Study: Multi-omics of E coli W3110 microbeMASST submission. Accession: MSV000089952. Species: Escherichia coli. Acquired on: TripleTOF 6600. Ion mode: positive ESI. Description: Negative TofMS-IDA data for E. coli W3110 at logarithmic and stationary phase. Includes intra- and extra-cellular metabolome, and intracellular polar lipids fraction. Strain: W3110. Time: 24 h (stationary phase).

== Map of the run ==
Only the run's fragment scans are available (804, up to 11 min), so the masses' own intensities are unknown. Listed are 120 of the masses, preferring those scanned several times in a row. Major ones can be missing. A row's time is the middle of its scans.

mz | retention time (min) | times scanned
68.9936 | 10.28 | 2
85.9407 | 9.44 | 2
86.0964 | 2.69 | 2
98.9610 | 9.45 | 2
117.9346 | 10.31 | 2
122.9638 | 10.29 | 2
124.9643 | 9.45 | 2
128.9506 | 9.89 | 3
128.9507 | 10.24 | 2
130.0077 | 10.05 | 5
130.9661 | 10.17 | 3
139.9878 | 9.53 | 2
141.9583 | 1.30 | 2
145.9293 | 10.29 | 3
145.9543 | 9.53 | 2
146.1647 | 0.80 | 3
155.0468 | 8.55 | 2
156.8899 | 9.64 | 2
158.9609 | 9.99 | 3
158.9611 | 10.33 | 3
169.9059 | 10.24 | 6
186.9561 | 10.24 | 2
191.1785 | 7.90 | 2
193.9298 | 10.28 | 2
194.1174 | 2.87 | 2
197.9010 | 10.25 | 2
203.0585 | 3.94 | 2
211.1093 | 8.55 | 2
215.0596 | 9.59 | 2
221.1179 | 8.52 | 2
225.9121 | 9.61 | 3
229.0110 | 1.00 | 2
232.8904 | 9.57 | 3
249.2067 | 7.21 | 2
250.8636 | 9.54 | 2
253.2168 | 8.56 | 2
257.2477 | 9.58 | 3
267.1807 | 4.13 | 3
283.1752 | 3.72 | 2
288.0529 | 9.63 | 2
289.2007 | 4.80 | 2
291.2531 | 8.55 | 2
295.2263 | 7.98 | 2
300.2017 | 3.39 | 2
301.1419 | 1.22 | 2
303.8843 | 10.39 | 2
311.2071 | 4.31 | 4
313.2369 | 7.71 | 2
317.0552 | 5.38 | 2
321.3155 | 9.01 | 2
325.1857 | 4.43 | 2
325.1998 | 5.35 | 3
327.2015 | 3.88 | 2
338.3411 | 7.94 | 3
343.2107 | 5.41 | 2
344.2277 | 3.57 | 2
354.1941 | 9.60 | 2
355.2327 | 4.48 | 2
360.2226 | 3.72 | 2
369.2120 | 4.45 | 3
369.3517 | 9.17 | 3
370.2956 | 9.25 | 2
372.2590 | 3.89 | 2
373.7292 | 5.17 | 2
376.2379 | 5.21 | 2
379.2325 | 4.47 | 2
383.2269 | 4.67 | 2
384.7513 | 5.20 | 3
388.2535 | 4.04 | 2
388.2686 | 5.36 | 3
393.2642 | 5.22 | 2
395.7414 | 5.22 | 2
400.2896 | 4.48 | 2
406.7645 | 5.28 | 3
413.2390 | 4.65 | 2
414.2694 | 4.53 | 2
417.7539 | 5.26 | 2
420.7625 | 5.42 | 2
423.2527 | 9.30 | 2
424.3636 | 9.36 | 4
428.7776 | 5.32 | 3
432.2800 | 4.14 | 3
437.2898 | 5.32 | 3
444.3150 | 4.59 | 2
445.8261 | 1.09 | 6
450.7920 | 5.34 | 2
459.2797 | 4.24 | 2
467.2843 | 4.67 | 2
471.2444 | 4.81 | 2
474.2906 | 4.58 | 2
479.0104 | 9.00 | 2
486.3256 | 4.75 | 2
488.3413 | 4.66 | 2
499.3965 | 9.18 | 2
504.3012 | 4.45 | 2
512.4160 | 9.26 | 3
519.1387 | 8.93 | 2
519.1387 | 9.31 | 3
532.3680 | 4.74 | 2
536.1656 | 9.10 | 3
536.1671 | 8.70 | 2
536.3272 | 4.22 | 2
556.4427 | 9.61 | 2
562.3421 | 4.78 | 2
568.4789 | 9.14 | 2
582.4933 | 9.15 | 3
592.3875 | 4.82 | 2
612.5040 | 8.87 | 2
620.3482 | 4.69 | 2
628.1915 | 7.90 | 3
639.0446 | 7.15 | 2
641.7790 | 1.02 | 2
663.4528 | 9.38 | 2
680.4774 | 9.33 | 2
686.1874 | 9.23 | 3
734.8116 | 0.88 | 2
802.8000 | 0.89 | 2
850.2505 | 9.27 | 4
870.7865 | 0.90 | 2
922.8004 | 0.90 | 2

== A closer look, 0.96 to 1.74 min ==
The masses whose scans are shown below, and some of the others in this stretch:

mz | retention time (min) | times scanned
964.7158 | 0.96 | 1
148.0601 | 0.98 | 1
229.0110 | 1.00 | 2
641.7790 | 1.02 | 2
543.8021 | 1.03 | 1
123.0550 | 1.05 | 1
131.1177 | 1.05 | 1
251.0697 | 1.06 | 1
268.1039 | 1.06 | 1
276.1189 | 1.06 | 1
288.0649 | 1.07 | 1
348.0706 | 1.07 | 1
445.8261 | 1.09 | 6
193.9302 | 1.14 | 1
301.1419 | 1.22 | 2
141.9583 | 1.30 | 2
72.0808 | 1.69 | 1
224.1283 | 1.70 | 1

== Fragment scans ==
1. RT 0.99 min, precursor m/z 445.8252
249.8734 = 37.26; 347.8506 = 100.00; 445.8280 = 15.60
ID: Likely inorganic or metal-containing ion.

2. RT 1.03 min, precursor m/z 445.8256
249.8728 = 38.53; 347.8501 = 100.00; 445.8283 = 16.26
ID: Likely inorganic or metal-containing ion.

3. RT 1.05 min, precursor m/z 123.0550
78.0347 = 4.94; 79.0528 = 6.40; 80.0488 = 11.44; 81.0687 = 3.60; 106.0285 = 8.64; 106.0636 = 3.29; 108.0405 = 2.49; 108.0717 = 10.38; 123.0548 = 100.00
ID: Tentatively Nicotinamide, NC(=O)c1cccnc1 (C6H6N2O, [M+H]+).

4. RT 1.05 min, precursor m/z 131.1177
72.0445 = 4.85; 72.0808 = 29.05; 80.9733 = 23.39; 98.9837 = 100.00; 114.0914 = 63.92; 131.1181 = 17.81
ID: Precursor loses NH3 to 114.0914. Fragments with one fitting formula: 72.0808 C4H10N+. No confident formula. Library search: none.

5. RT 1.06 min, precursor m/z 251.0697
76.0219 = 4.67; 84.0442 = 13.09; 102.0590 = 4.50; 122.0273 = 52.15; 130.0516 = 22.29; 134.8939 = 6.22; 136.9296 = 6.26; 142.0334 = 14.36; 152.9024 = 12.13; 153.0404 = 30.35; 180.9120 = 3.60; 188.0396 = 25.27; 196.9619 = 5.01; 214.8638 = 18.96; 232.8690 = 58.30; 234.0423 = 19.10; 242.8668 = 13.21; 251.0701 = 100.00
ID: The ion is C8H15N2O5S+.

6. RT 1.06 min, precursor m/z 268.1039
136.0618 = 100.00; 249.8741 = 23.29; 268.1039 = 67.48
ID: Ion formula probably C10H14N5O4+.
Possible structures for C10H13N5O4 [M+H]+ (probability):
- 14% 2-(6-aminopurin-9-yl)-5-methoxyoxolane-3,4-diol, COC1OC(n2cnc3c(N)ncnc32)C(O)C1O
- 5% Adenosine, Nc1ncnc2c1ncn2C1OC(CO)C(O)C1O
- 4% 2-(hydroxymethyl)-5-(2-imino-1H-purin-9-yl)oxolane-3,4-diol, N=c1nc2c(c[nH]1)ncn2C1OC(CO)C(O)C1O
- 77% none of these
Fragment ions:
- m/z 136.0618 C5H6N5+
- m/z 268.1039 C10H14N5O4+ (precursor)

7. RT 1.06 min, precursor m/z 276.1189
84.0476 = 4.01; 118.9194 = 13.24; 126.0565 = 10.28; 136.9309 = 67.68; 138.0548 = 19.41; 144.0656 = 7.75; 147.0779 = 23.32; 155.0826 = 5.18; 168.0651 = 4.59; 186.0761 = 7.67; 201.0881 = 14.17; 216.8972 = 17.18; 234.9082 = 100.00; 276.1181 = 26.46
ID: Precursor loses C2H5NO2 to 201.0881. Fragments with one fitting formula: 144.0656 C6H10NO3+. No confident formula. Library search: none.

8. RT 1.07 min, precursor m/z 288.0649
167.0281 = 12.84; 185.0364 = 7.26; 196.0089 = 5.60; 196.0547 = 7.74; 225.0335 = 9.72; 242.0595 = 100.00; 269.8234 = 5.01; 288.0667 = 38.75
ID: C10H14N3O5S+; most likely C10H13N3O5S as [M+H]+. No structure assigned.
Possible structures for C10H13N3O5S [M+H]+ (probability):
- 34% NC(CCc1nc(C(=O)NCC(=O)O)cs1)C(=O)O
- 66% none of these
Fragment ions:
- m/z 167.0281 C7H7N2OS+
- m/z 185.0364 C7H9N2O2S+
- m/z 196.0547 C8H10N3OS+
- m/z 225.0335 C9H9N2O3S+
- m/z 242.0595 C9H12N3O3S+
- m/z 288.0667 C10H14N3O5S+ (precursor)

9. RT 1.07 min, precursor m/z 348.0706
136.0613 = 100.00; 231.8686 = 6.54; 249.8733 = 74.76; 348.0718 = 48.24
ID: [M+H]+ of C10H14N5O7P; a weak lead is adenosine 5'-monophosphate, Nc1ncnc2c1ncn2C1OC(COP(=O)(O)O)C(O)C1O or something close to it.

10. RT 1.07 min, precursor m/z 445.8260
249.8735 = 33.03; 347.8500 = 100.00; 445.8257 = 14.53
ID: Likely inorganic or metal-containing ion.

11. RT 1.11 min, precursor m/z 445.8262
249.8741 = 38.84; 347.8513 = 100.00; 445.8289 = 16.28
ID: Likely inorganic or metal-containing ion.

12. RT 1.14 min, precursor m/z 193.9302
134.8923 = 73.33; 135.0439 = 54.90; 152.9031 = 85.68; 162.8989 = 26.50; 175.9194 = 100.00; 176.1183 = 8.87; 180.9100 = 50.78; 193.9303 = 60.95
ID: Likely inorganic or metal-containing ion.

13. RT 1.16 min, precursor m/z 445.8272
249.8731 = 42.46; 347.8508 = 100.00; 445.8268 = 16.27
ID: Likely inorganic or metal-containing ion.

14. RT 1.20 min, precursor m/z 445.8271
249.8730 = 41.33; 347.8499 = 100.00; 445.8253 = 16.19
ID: Likely inorganic or metal-containing ion.

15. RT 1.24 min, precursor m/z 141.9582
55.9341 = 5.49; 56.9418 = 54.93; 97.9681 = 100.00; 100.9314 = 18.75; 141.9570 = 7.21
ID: Likely inorganic or metal-containing ion.

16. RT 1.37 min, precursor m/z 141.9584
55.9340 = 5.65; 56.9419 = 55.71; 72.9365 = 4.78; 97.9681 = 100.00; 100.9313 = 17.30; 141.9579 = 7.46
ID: Likely inorganic or metal-containing ion.

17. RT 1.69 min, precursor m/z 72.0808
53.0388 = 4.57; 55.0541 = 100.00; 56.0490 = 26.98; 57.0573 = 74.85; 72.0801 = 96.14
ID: Ion formula probably C4H10N+. The call may need more than this one scan.
Fragment ions:
- m/z 55.0541 C4H7+
- m/z 56.0490 C3H6N+
- m/z 72.0801 C4H10N+ (precursor)

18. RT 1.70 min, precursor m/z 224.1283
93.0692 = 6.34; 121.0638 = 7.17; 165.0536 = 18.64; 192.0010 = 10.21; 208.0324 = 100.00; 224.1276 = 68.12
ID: Ion formula probably C12H18NO3+. The call may need more than this one scan. Some main peaks are unassigned, so the spectrum may be mixed.

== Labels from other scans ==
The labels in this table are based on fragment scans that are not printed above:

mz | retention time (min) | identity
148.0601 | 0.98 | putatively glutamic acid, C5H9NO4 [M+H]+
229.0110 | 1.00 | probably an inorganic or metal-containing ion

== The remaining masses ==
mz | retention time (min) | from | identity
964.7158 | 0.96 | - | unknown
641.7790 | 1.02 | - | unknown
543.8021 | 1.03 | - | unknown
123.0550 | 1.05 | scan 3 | tentatively Nicotinamide, C6H6N2O [M+H]+
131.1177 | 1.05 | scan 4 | unknown
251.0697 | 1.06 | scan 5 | probably C8H15N2O5S+
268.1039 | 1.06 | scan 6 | tentatively C10H14N5O4+
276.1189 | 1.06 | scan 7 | unknown
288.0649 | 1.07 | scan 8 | probably C10H13N3O5S [M+H]+
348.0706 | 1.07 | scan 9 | tentatively adenosine 5'-monophosphate or an isomer, C10H14N5O7P [M+H]+
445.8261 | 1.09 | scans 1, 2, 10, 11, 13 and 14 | probably an inorganic or metal-containing ion
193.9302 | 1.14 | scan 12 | probably an inorganic or metal-containing ion
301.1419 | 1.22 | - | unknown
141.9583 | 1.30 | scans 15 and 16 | probably an inorganic or metal-containing ion
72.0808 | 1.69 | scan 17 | tentatively C4H10N+
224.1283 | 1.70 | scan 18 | tentatively C12H18NO3+ (the spectrum may be mixed)